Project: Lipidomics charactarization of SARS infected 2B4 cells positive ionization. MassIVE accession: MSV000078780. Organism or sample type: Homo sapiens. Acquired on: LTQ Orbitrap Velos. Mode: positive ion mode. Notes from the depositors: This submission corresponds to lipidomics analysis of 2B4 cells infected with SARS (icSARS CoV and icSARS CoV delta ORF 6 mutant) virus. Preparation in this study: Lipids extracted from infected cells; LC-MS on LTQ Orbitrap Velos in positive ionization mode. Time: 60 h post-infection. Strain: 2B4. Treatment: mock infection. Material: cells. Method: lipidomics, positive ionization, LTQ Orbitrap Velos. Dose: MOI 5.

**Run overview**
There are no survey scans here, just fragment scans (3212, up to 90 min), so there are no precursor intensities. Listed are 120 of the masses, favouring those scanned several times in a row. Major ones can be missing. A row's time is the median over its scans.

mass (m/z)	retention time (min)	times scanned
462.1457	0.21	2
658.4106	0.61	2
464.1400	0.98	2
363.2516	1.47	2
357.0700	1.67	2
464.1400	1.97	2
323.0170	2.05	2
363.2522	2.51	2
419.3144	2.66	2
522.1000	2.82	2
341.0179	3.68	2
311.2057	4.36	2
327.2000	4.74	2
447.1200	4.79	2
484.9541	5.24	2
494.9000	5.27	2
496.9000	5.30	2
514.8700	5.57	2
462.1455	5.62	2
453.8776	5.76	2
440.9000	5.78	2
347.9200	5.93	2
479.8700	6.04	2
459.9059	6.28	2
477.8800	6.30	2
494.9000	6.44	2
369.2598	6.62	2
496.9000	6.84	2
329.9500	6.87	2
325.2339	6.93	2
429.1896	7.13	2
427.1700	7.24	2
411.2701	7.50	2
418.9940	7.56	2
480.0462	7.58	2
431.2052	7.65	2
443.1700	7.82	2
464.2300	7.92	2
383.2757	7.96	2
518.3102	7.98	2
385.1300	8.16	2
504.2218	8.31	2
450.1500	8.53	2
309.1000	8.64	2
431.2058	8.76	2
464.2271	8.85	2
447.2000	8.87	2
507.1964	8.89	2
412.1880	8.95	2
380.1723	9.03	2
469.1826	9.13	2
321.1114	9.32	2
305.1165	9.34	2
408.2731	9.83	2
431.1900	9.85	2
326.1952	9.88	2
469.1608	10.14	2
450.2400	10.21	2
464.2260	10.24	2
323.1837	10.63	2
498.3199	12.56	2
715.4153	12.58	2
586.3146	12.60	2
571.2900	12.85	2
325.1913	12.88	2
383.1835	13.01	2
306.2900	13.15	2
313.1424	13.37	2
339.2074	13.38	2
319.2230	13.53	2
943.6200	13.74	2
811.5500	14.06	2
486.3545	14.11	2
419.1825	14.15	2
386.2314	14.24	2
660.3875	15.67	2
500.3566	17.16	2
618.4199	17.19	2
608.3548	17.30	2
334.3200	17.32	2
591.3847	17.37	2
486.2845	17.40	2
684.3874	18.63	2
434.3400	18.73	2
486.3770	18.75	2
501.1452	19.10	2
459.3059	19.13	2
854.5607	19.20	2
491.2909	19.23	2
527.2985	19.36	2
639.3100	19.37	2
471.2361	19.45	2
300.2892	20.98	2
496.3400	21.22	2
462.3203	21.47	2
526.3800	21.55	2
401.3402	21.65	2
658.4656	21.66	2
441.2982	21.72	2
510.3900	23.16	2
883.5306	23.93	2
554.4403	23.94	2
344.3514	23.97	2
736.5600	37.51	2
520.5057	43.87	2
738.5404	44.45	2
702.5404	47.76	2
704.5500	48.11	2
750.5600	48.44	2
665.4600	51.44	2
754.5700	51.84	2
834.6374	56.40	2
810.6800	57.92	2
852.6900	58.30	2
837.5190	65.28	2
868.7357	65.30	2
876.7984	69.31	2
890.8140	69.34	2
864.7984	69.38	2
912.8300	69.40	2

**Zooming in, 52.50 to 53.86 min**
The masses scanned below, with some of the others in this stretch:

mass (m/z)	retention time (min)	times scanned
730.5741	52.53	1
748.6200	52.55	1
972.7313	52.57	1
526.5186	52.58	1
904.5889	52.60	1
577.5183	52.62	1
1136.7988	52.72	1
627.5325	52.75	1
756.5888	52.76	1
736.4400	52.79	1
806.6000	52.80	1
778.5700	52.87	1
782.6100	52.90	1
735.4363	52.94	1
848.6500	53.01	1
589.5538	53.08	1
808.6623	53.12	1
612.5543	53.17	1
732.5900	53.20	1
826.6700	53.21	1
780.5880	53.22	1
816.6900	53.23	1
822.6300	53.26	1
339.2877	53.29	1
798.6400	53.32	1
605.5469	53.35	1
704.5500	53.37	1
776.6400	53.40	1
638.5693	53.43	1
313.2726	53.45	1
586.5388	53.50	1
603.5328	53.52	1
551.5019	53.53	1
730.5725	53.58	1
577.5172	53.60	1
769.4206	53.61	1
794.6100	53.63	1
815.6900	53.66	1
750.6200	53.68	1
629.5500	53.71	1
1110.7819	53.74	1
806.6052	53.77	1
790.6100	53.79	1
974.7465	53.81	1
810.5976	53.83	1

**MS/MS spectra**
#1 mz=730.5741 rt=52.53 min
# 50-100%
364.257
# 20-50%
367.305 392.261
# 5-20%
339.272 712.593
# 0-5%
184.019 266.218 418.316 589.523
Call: Best ion formula, uncertain: C41H81NO7P+. This scan alone may not settle the call.
Fragment ions:
m/z 364.257 C18H39NO4P+

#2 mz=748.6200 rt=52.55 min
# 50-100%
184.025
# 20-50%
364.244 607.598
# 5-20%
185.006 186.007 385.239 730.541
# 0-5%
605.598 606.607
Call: Best ion formula, uncertain: C42H87NO7P+. This scan alone may not settle the call.

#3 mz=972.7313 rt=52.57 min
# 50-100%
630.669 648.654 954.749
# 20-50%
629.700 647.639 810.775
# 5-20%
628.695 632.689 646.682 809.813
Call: Best ion formula, uncertain: C54H102NO13+.
Fragment ions:
m/z 629.700 C45H89+
m/z 646.682 C44H88NO+
m/z 647.639 C43H83O3+

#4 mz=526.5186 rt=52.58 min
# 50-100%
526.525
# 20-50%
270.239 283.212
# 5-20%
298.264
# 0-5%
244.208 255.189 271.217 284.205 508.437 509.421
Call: Ion formula C33H68NO3+; adduct and structure open. This scan alone may not settle the call.

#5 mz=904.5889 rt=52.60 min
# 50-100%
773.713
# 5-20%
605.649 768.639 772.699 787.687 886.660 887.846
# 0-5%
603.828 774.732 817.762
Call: Best ion formula, uncertain: C47H87NO13P+. Much of the strong signal is not assigned to this ion.

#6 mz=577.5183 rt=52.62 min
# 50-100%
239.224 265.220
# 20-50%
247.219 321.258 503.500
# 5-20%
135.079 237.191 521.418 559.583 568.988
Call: Best ion formula, uncertain: C37H69O4+. This scan alone may not settle the call.

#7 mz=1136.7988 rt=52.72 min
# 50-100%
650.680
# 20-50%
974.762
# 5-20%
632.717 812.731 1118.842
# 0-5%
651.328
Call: C60H114NO18+; most likely C60H113NO18 as [M+H]+. No structure assigned. This scan alone may not settle the call.
Candidates for C60H113NO18 [M+H]+, with the chance of each:
CCCCCCCCCCCCCC=CC(O)C(COC1OC(CO)C(OC2OC(CO)C(OC3OC(CO)C(O)C(O)C3O)C(O)C2O)C(O)C1O)NC(=O)CCCCCCCCCCCCCCCCCCCCCCC 0.19
Gb3Cer d18:0/24:1, CCCCCCCCC=CCCCCCCCCCCCCCC(=O)NC(COC1OC(CO)C(OC2OC(CO)C(OC3OC(CO)C(O)C(O)C3O)C(O)C2O)C(O)C1O)C(O)CCCCCCCCCCCCCCC 0.05
CCCCCCCCCCCCCC=CC(O)C(COC1OC(CO)C(O)C(OC2OC(CO)C(O)C(O)C2O)C1OC1OC(CO)C(O)C(O)C1O)NC(=O)CCCCCCCCCCCCCCCCCCCCCCC 0.04
iGb3Cer d18:0/24:1, CCCCCCCCC=CCCCCCCCCCCCCCC(=O)NC(COC1OC(CO)C(OC2OC(CO)C(O)C(OC3OC(CO)C(O)C(O)C3O)C2O)C(O)C1O)C(O)CCCCCCCCCCCCCCC 0.04
none of these 0.68
Fragment ions:
m/z 650.680 C43H88NO2+
m/z 812.731 C49H98NO7+
m/z 974.762 C58H104NO10+

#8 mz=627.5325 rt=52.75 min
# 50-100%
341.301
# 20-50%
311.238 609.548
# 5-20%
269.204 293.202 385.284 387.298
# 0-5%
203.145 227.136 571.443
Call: Best ion formula, uncertain: C41H71O4+.
Fragment ions:
m/z 311.238 C22H31O+
m/z 341.301 C21H41O3+

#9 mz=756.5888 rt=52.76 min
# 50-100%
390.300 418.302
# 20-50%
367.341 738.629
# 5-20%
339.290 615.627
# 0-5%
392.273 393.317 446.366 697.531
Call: Best ion formula, uncertain: C43H83NO7P+.
Fragment ions:
m/z 339.290 C21H39O3+
m/z 390.300 C24H40NO3+
m/z 446.366 C28H48NO3+

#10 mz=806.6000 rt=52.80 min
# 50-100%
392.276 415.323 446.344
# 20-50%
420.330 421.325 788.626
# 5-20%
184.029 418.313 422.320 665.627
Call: Best ion formula, uncertain: C47H85NO7P+. This scan alone may not settle the call.

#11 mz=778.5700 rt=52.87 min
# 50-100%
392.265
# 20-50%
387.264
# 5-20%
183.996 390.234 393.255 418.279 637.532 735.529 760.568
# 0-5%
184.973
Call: Ion formula C45H81NO7P+; adduct and structure open. This scan alone may not settle the call.

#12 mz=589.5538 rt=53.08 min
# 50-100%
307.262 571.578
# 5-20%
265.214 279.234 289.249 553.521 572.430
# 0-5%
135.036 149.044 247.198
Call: C39H73O3+; most likely C39H72O3 as [M+H]+. No structure assigned. This scan alone may not settle the call.
Fragment ions:
m/z 265.214 C17H29O2+
m/z 279.234 C18H31O2+
m/z 289.249 C20H33O+
m/z 307.262 C20H35O2+

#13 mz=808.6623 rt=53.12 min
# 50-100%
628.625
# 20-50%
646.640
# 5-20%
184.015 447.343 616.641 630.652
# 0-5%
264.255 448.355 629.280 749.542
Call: C48H90NO8+; most likely C48H89NO8 as [M+H]+. No structure assigned. This scan alone may not settle the call.
Fragment ions:
m/z 447.343 C28H47O4+
m/z 616.641 C42H82NO+
m/z 628.625 C39H82NO4+
m/z 630.652 C43H84NO+

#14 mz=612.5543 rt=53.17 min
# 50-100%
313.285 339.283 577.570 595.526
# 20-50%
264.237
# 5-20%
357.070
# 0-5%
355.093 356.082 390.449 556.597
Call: Best ion formula, uncertain: C37H74NO5+. This scan alone may not settle the call. Much of the strong signal is not assigned to this ion.

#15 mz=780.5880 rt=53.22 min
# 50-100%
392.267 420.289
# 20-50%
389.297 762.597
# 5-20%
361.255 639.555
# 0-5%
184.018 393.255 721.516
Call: Ion formula C45H83NO7P+; adduct and structure open. This scan alone may not settle the call.

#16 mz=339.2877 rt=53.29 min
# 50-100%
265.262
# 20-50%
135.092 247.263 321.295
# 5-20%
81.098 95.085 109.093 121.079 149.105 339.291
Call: Ion formula C21H39O3+; adduct and structure open. This scan alone may not settle the call. Much of the strong signal is not assigned to this ion.

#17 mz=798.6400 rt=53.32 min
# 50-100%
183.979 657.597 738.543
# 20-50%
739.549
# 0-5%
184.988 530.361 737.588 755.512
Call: Best ion formula, uncertain: C46H89NO7P+. This scan alone may not settle the call.

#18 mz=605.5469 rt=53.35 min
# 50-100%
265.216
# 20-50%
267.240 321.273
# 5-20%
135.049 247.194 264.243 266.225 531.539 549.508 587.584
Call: C39H73O4+; most likely C39H74O5 as [M+H-H2O]+. No structure assigned. This scan alone may not settle the call.
Fragment ions:
m/z 265.216 C17H29O2+

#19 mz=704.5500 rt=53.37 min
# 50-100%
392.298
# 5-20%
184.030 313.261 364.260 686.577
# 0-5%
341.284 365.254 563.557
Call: Best ion formula, uncertain: C39H79NO7P+.

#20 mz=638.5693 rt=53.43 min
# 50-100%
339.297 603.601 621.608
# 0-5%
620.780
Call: Ion formula C39H76NO5+; adduct and structure open. This scan alone may not settle the call. Much of the strong signal is not assigned to this ion.

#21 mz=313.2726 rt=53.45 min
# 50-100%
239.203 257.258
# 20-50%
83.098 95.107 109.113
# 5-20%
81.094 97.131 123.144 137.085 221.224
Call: Best ion formula, uncertain: C19H37O3+. This scan alone may not settle the call. Much of the strong signal is not assigned to this ion.

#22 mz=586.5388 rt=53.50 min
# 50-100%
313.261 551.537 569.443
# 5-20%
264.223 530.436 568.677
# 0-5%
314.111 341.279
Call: Ion formula C35H72NO5+; adduct and structure open. This scan alone may not settle the call. Much of the strong signal is not assigned to this ion.

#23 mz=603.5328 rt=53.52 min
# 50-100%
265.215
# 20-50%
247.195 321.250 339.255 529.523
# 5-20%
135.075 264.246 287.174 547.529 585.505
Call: Best ion formula, uncertain: C39H71O4+.
Fragment ions:
m/z 265.215 C17H29O2+
m/z 339.255 C20H35O4+

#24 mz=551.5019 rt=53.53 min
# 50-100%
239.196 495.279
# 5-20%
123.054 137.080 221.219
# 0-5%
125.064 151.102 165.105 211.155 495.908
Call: Ion formula C35H67O4+; adduct and structure open. This scan alone may not settle the call. Much of the strong signal is not assigned to this ion.

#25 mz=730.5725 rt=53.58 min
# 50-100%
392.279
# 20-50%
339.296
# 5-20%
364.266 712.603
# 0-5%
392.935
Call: Ion formula C41H81NO7P+; adduct and structure open.
Fragment ions:
m/z 392.279 C23H38NO4+

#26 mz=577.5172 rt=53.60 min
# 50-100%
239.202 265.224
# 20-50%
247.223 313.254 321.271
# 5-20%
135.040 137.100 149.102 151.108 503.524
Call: Ion formula C37H69O4+; adduct and structure open. This scan alone may not settle the call.

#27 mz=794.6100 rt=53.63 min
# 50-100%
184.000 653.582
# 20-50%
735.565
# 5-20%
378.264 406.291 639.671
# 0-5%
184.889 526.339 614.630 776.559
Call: Best ion formula, uncertain: C46H85NO7P+.
Fragment ions:
m/z 184.000 C3H7NO6P+
m/z 378.264 C22H36NO4+
m/z 653.582 C44H77O3+
m/z 735.565 C44H80O6P+

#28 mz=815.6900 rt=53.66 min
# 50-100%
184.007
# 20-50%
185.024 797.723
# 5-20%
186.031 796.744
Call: Best ion formula, uncertain: C51H92NO6+. What was isolated is the M+1 isotope of that ion.

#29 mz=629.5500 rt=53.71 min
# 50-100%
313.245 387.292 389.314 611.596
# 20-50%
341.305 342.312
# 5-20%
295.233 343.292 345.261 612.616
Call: Ion formula C41H73O4+; adduct and structure open. This scan alone may not settle the call. Much of the strong signal is not assigned to this ion.

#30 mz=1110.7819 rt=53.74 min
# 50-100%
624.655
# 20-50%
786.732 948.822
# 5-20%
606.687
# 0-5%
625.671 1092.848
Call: [M+H]+ of C58H111NO18; a weak lead is CCCCCCCCCCCCCCCCCCCCCC(=O)NC(COC1OC(COC2OC(CO)C(OC3OC(CO)C(O)C(O)C3O)C(O)C2O)C(O)C(O)C1O)C(O)CCCCCCCCCCCCCCC or something close to it. This scan alone may not settle the call.
Candidates for C58H111NO18 [M+H]+, with the chance of each:
CCCCCCCCCCCCCCCCCCCCCC(=O)NC(COC1OC(COC2OC(CO)C(OC3OC(CO)C(O)C(O)C3O)C(O)C2O)C(O)C(O)C1O)C(O)CCCCCCCCCCCCCCC 0.21
Gb3Cer d18:0/22:0, CCCCCCCCCCCCCCCCCCCCCC(=O)NC(COC1OC(CO)C(OC2OC(CO)C(OC3OC(CO)C(O)C(O)C3O)C(O)C2O)C(O)C1O)C(O)CCCCCCCCCCCCCCC 0.11
iGb3Cer d18:0/22:0, CCCCCCCCCCCCCCCCCCCCCC(=O)NC(COC1OC(CO)C(OC2OC(CO)C(O)C(OC3OC(CO)C(O)C(O)C3O)C2O)C(O)C1O)C(O)CCCCCCCCCCCCCCC 0.03
none of these 0.65
Fragment ions:
m/z 786.732 C51H96NO4+

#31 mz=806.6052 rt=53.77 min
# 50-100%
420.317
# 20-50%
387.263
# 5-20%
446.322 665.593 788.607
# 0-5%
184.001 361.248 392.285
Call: Ion formula C47H85NO7P+; adduct and structure open. Likely class: Glycerophospholipids. This scan alone may not settle the call.
Fragment ions:
m/z 387.263 C21H40O4P+

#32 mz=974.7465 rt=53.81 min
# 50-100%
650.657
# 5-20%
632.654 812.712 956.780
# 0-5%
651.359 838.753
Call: Tentatively the lipid Hex2Cer 42:1;O2 (C54H103NO13, [M+H]+). This scan alone may not settle the call.
Fragment ions:
m/z 812.712 C52H94NO5+

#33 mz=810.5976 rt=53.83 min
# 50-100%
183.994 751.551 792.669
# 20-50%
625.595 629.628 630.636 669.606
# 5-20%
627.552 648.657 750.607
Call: Tentatively the lipid PC 38:4 (C46H84NO8P, [M+H]+).
Fragment ions:
m/z 625.595 C43H77O2+
m/z 629.628 C43H81O2+

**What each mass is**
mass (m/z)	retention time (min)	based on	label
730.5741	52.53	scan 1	tentatively C41H81NO7P+
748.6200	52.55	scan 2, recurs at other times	tentatively C42H87NO7P+ (perhaps background, or a peak's tail)
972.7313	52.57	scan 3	tentatively C54H102NO13+
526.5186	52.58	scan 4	probably C33H68NO3+
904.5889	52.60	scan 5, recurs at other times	tentatively C47H87NO13P+ (the spectrum may be mixed) (perhaps background, or a peak's tail)
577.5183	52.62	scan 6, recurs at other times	tentatively C37H69O4+ (perhaps background, or a peak's tail)
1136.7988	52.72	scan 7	probably C60H113NO18 [M+H]+
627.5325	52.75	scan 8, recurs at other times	tentatively C41H71O4+ (perhaps background, or a peak's tail)
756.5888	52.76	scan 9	tentatively C43H83NO7P+
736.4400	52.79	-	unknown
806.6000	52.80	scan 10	tentatively C47H85NO7P+
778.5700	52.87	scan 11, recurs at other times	probably C45H81NO7P+ (perhaps background, or a peak's tail)
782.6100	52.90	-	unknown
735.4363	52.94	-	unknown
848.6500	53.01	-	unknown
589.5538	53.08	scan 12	probably C39H72O3 [M+H]+
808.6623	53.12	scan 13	probably C48H89NO8 [M+H]+
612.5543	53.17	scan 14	tentatively C37H74NO5+ (the spectrum may be mixed)
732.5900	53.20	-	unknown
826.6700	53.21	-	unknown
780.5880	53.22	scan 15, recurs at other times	probably C45H83NO7P+ (perhaps background, or a peak's tail)
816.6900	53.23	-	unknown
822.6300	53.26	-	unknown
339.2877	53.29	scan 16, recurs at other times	probably C21H39O3+ (the spectrum may be mixed) (perhaps background, or a peak's tail)
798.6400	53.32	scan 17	tentatively C46H89NO7P+
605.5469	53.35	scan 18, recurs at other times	probably C39H74O5 [M+H-H2O]+ (perhaps background, or a peak's tail)
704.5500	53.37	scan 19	tentatively C39H79NO7P+
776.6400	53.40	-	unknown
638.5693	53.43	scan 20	probably C39H76NO5+ (the spectrum may be mixed)
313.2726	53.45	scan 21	tentatively C19H37O3+ (the spectrum may be mixed)
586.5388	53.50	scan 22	probably C35H72NO5+ (the spectrum may be mixed)
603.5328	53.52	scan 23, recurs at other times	tentatively C39H71O4+ (perhaps background, or a peak's tail)
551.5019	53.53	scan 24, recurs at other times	probably C35H67O4+ (the spectrum may be mixed) (perhaps background, or a peak's tail)
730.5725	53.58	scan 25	C41H81NO7P+
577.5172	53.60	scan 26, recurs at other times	probably C37H69O4+ (perhaps background, or a peak's tail)
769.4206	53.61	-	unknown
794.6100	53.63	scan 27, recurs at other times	tentatively C46H85NO7P+ (perhaps background, or a peak's tail)
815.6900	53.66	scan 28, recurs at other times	perhaps an isotope peak of C51H92NO6+ (perhaps background, or a peak's tail)
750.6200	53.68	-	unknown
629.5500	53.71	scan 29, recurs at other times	probably C41H73O4+ (the spectrum may be mixed) (perhaps background, or a peak's tail)
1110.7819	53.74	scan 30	tentatively CCCCCCCCCCCCCCCCCCCCCC(=O)NC(COC1OC(COC2OC(CO)C(OC3OC(CO)C(O)C(O)C3O)C(O)C2O)C(O)C(O)C1O)C(O)CCCCCCCCCCCCCCC or an isomer, C58H111NO18 [M+H]+
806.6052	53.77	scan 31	probably C47H85NO7P+
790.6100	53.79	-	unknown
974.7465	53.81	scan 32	tentatively Hex2Cer 42:1;O2, C54H103NO13 [M+H]+
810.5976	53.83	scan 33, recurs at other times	tentatively PC 38:4, C46H84NO8P [M+H]+ (perhaps background, or a peak's tail)